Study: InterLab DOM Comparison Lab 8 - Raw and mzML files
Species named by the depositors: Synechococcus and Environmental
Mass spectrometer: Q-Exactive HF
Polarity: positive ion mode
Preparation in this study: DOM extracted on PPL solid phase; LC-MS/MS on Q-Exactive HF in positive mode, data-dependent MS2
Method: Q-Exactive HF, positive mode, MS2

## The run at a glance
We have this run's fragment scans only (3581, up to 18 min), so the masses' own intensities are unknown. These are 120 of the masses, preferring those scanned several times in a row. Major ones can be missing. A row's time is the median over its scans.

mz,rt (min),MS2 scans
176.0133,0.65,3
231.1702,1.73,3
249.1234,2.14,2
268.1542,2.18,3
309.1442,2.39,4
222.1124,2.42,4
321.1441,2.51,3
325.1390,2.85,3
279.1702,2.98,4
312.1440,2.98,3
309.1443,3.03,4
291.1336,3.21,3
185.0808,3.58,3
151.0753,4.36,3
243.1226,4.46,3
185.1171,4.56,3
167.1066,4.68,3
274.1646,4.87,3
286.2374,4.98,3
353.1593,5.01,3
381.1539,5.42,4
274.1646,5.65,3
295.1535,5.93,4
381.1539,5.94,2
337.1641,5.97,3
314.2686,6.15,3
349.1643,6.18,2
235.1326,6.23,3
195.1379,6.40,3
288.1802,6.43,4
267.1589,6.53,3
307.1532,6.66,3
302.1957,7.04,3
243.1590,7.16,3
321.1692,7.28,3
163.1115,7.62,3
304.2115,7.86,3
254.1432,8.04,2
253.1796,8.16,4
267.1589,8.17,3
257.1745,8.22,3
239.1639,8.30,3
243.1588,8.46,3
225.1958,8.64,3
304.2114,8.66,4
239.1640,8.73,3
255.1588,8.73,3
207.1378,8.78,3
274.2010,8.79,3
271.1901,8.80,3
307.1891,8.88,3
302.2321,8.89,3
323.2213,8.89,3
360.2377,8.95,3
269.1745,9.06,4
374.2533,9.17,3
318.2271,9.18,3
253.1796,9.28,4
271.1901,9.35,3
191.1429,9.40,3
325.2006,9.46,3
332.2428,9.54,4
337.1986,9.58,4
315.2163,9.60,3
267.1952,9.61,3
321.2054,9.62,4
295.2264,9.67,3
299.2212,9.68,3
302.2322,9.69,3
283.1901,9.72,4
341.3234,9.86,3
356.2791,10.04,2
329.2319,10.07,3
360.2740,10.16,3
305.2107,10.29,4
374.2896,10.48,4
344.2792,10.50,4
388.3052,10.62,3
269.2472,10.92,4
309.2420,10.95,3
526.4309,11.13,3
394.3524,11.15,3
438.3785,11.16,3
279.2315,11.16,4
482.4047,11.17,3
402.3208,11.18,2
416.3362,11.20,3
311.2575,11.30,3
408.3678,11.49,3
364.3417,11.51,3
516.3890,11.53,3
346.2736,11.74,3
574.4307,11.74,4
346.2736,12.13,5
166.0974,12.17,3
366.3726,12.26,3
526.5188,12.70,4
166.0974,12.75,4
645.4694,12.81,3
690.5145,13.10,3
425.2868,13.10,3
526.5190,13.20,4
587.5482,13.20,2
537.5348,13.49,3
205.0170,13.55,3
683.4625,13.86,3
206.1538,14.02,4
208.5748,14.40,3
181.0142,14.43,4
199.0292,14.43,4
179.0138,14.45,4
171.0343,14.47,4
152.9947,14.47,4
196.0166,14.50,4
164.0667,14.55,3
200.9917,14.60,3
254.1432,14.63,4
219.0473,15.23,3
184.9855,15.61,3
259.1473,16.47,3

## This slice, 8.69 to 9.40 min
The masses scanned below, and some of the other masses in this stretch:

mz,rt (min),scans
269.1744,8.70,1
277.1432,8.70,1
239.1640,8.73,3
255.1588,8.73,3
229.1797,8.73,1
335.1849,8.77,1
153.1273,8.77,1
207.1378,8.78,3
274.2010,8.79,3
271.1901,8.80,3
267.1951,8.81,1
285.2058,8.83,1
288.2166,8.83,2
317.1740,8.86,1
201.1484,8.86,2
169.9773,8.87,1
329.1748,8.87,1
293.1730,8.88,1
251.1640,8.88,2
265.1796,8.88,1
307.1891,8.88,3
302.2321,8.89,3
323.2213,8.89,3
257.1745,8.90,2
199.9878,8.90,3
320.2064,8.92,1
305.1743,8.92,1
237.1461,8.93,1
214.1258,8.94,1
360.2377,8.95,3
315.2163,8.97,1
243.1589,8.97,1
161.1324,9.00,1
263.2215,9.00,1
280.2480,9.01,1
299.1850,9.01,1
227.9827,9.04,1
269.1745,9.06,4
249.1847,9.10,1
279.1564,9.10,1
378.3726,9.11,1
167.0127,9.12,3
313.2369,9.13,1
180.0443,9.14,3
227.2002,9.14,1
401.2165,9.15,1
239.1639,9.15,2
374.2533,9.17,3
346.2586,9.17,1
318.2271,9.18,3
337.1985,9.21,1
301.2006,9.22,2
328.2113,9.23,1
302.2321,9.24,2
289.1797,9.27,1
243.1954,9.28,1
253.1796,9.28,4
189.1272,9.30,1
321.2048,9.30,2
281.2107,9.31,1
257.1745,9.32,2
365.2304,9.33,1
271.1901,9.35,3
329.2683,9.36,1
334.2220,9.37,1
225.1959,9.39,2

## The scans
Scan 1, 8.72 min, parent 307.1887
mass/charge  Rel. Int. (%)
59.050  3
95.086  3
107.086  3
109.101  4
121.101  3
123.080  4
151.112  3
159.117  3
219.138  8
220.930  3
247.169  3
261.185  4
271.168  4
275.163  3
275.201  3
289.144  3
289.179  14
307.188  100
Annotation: Best ion formula, uncertain: C16H28NaO4+. Another ion of the same compound would help confirm this. (p = 0.61)

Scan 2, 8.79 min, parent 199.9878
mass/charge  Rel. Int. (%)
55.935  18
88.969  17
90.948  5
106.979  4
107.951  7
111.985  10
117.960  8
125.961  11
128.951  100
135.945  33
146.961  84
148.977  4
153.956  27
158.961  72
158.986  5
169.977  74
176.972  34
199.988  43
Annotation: Likely inorganic or metal-containing ion. (p = 0.80)

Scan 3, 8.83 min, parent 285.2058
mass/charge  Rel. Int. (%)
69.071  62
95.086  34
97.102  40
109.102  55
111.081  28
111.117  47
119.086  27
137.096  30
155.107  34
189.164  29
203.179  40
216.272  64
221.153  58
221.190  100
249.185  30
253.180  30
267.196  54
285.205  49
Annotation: C16H29O4+; most likely C16H28O4 as [M+H]+. No structure assigned. (p = 0.78).
Ranked candidates for C16H28O4 [M+H]+: dimethyl tetradec-2-enedioate, COC(=O)C=CCCCCCCCCCCC(=O)OC 0.08; other 0.92

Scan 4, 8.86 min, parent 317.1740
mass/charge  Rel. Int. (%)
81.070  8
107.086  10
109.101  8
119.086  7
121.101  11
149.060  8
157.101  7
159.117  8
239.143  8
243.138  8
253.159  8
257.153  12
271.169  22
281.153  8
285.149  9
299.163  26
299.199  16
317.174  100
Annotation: The ion is C19H25O4+. (p = 0.98)

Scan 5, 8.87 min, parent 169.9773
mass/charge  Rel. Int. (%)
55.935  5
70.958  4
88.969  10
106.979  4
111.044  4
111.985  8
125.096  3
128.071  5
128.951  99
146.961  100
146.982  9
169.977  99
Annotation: Likely inorganic or metal-containing ion. (p = 0.80)

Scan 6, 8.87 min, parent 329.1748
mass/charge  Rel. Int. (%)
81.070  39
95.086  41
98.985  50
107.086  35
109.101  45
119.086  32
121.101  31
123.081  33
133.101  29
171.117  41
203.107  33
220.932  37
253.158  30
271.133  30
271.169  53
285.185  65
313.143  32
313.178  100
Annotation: Best ion formula, uncertain: C20H25O4+. (p = 0.84)

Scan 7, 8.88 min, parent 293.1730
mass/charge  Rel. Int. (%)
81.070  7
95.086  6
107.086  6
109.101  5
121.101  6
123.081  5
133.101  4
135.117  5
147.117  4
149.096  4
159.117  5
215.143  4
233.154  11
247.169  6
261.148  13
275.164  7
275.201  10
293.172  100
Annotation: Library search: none. No confident formula. Mass differences fit CH4O to 261.148, CH2O2 to 247.169, C6H10O4 to 147.117. Small ions: 121.101 C9H13+, 109.101 C8H13+, 107.086 C8H11+, 95.086 C7H11+, 81.070 C6H9+.

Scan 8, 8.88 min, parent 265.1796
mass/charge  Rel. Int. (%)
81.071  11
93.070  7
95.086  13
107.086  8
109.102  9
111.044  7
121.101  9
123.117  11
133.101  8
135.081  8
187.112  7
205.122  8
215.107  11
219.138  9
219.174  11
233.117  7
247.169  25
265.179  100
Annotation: Best ion formula, uncertain: C16H25O3+. (p = 0.75)

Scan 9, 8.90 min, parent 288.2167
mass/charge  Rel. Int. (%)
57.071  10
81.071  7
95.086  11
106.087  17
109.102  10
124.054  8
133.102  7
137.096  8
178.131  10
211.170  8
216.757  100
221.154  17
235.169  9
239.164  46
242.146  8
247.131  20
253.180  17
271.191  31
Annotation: The ion is C15H30NO4+. (p = 0.98)

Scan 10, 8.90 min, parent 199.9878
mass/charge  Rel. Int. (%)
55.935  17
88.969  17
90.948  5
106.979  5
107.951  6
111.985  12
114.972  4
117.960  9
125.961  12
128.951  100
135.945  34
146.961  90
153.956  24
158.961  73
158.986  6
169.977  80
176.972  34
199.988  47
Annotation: Likely inorganic or metal-containing ion. (p = 0.80)

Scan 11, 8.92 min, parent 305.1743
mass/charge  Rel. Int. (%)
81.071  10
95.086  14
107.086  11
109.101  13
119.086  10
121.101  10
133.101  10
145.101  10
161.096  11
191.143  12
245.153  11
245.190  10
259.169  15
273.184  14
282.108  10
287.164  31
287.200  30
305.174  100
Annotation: The ion is C18H25O4+. (p = 0.95)

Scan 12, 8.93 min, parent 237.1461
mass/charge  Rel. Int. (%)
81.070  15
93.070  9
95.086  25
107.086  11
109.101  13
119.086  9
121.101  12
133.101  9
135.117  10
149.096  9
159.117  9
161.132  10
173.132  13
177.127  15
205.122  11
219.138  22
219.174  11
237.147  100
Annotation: Best ion formula, uncertain: C12H22NaO3+. This spectrum alone may not be enough to confirm it. (p = 0.77)

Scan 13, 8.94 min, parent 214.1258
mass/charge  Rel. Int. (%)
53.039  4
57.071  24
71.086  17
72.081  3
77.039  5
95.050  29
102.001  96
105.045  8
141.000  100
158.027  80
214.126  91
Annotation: [M+H]+ of C11H19NOS, probably Octhilinone, CCCCCCCCn1sccc1=O.

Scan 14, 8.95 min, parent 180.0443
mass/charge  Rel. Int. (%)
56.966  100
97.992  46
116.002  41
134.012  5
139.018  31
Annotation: Likely calcium adduct ion: CaC6H10N3O+. (p = 0.94)

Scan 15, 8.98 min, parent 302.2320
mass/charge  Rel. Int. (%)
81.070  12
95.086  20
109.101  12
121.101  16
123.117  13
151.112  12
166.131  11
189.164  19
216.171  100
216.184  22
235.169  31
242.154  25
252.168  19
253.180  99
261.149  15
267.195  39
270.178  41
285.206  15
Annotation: Comes out with scan 3, and together they fit one molecule, C16H28O4, as [M+H]+ there and [M+NH4]+ here. The ion is then C16H32NO4+.

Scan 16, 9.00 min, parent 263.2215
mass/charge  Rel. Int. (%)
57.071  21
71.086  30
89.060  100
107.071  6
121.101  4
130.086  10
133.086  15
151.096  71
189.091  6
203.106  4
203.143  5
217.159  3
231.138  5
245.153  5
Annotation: Tentatively 2-[2-(2-octoxyethoxy)ethoxy]ethanol, CCCCCCCCOCCOCCOCCO (C14H30O4, [M+H]+). (p = 0.68). Class: Organooxygen compounds.
Ranked candidates for C14H30O4 [M+H]+: 2-[2-(2-octoxyethoxy)ethoxy]ethanol, CCCCCCCCOCCOCCOCCO 0.68; 2-[2-[2-(2-ethylhexoxy)ethoxy]ethoxy]ethanol, CCCCC(CC)COCCOCCOCCO 0.04; other 0.28

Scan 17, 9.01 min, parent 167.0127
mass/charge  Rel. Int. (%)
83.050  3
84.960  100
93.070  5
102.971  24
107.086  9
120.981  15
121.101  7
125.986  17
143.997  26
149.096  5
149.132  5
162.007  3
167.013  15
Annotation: Likely inorganic or metal-containing ion. (p = 0.80)

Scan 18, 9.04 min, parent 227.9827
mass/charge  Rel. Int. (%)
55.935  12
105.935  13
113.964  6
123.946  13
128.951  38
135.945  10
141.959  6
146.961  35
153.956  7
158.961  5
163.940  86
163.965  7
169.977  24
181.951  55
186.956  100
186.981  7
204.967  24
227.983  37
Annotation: Likely inorganic or metal-containing ion. (p = 0.80)

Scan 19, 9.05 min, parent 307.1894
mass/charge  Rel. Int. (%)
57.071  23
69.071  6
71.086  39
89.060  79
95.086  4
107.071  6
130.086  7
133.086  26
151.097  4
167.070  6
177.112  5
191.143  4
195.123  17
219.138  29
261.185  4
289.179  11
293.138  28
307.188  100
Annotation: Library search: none. Tentative formulas, best first: C18H27O4+ 0.82. Mass differences fit H2O to 289.179. Small ions: 133.086 C6H13O3+, 107.071 C4H11O3+, 89.060 C4H9O2+, 71.086 C5H11+.

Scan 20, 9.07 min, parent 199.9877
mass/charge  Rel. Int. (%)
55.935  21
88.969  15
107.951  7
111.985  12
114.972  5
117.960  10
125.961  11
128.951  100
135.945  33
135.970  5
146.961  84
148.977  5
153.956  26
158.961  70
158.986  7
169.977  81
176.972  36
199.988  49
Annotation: Likely inorganic or metal-containing ion. (p = 0.80)

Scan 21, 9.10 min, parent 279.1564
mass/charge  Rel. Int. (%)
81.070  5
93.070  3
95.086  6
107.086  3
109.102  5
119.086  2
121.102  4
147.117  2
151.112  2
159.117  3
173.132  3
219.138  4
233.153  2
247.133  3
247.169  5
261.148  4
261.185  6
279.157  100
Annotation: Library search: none. No confident formula. Small ions: 121.102 C9H13+, 109.102 C8H13+, 107.086 C8H11+, 95.086 C7H11+, 81.070 C6H9+.

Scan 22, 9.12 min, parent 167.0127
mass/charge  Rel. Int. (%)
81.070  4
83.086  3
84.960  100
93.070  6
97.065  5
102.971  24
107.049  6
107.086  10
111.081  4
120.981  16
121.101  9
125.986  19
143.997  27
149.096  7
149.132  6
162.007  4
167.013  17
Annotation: Likely inorganic or metal-containing ion. (p = 0.80)

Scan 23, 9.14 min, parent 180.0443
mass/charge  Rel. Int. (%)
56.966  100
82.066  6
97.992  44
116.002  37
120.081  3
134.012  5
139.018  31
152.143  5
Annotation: Likely calcium adduct ion: CaC6H10N3O+. (p = 0.94)

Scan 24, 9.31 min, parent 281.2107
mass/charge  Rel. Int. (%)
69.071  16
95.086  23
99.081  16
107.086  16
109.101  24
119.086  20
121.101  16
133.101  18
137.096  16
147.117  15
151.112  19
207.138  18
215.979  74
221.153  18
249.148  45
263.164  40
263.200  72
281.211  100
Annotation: C17H29O3+; most likely C17H28O3 as [M+H]+. No structure assigned. (p = 0.79)

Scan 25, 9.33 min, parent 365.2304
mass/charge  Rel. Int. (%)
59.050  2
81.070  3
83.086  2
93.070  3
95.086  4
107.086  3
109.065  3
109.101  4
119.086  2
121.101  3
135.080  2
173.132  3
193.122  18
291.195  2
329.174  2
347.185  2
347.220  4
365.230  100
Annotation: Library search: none. Tentative formulas, best first: C19H34NaO5+ 0.15. Mass differences fit H2O to 347.220. Small ions: 109.101 C8H13+, 107.086 C8H11+, 95.086 C7H11+, 93.070 C7H9+, 81.070 C6H9+.

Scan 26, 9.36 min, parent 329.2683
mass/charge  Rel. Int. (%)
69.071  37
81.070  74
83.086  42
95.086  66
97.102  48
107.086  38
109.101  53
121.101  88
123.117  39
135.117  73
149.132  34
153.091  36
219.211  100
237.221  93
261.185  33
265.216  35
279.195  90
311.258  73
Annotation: Tentatively the lipid MG 16:1 (C19H36O4, [M+H]+). (p = 0.50)

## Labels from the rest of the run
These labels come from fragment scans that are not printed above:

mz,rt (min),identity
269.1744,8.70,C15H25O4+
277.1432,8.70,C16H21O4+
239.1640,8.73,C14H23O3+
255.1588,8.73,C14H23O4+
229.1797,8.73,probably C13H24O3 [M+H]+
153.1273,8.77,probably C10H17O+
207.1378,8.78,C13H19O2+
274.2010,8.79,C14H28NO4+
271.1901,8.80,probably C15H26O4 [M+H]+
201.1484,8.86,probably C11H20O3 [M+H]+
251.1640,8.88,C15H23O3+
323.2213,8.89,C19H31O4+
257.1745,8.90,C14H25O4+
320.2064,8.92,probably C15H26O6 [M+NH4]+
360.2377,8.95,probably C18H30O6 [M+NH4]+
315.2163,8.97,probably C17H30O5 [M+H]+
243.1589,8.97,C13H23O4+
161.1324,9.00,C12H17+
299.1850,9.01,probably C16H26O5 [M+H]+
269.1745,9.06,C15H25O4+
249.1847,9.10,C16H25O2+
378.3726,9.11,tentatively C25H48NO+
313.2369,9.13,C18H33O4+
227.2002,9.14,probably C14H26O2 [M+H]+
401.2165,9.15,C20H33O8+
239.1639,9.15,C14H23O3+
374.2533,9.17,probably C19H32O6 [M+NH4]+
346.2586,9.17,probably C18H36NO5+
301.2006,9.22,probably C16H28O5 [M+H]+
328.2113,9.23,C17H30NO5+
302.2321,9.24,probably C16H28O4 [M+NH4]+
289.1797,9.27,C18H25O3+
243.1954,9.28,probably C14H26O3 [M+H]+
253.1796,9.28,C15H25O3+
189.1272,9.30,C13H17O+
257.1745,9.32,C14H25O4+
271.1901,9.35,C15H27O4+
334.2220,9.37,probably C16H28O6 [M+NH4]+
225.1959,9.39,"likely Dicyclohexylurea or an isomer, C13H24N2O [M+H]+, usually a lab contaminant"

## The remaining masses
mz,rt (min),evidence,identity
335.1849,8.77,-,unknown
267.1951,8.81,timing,probably [M+H-H2O]+ of the molecule that gives 285.2058 (C16H28O4)
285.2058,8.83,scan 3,probably C16H28O4 [M+H]+
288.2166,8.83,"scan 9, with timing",probably [M+NH4]+ of the molecule that gives 271.1901 (C15H26O4)
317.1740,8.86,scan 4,C19H25O4+
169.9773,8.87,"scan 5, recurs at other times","probably an inorganic or metal-containing ion (perhaps background, or a peak's tail)"
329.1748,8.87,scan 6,tentatively C20H25O4+
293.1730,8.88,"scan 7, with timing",probably [M+Na]+ of the molecule that gives 271.1901 (C15H26O4)
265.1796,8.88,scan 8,tentatively C16H25O3+
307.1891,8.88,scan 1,tentatively C16H28NaO4+
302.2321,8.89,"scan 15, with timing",probably [M+NH4]+ of the molecule that gives 285.2058 (C16H28O4)
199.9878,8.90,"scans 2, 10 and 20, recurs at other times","probably an inorganic or metal-containing ion (perhaps background, or a peak's tail)"
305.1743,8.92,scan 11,C18H25O4+
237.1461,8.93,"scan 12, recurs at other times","tentatively C12H22NaO3+ (perhaps background, or a peak's tail)"
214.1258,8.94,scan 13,"likely Octhilinone, C11H19NOS [M+H]+, usually a lab contaminant"
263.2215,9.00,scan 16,"tentatively 2-[2-(2-octoxyethoxy)ethoxy]ethanol, C14H30O4 [M+H]+, usually a lab contaminant"
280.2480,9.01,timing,"probably [M+NH4]+ of the molecule that gives 263.2215 (tentatively 2-[2-(2-octoxyethoxy)ethoxy]ethanol), usually a lab contaminant"
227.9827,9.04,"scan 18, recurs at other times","probably an inorganic or metal-containing ion (perhaps background, or a peak's tail)"
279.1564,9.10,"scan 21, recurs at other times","unknown (perhaps background, or a peak's tail)"
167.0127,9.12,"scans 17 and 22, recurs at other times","probably an inorganic or metal-containing ion (perhaps background, or a peak's tail)"
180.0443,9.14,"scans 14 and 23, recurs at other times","probably a calcium adduct ion (perhaps background, or a peak's tail)"
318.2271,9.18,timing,probably [M+NH4]+ of the molecule that gives 301.2006 (C16H28O5)
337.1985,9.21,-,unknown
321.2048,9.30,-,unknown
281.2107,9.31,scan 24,probably C17H28O3 [M+H]+
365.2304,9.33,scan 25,unknown
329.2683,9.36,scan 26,"tentatively MG 16:1, C19H36O4 [M+H]+"

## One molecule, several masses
- At 8.80 min, 3 masses probably come from one molecule, C15H26O4: 271.1901 [M+H]+, 293.1730 [M+Na]+ and 288.2166 [M+NH4]+.
- At 8.83 min, 3 masses probably come from one molecule, C16H28O4: 285.2058 [M+H]+, 302.2321 [M+NH4]+ and 267.1951 [M+H-H2O]+.
- At 9.00 min, 2 masses probably come from one molecule, tentatively 2-[2-(2-octoxyethoxy)ethoxy]ethanol (C14H30O4), usually a lab contaminant: 263.2215 [M+H]+ and 280.2480 [M+NH4]+.
- At 9.22 min, 2 masses probably come from one molecule, C16H28O5: 301.2006 [M+H]+ and 318.2271 [M+NH4]+.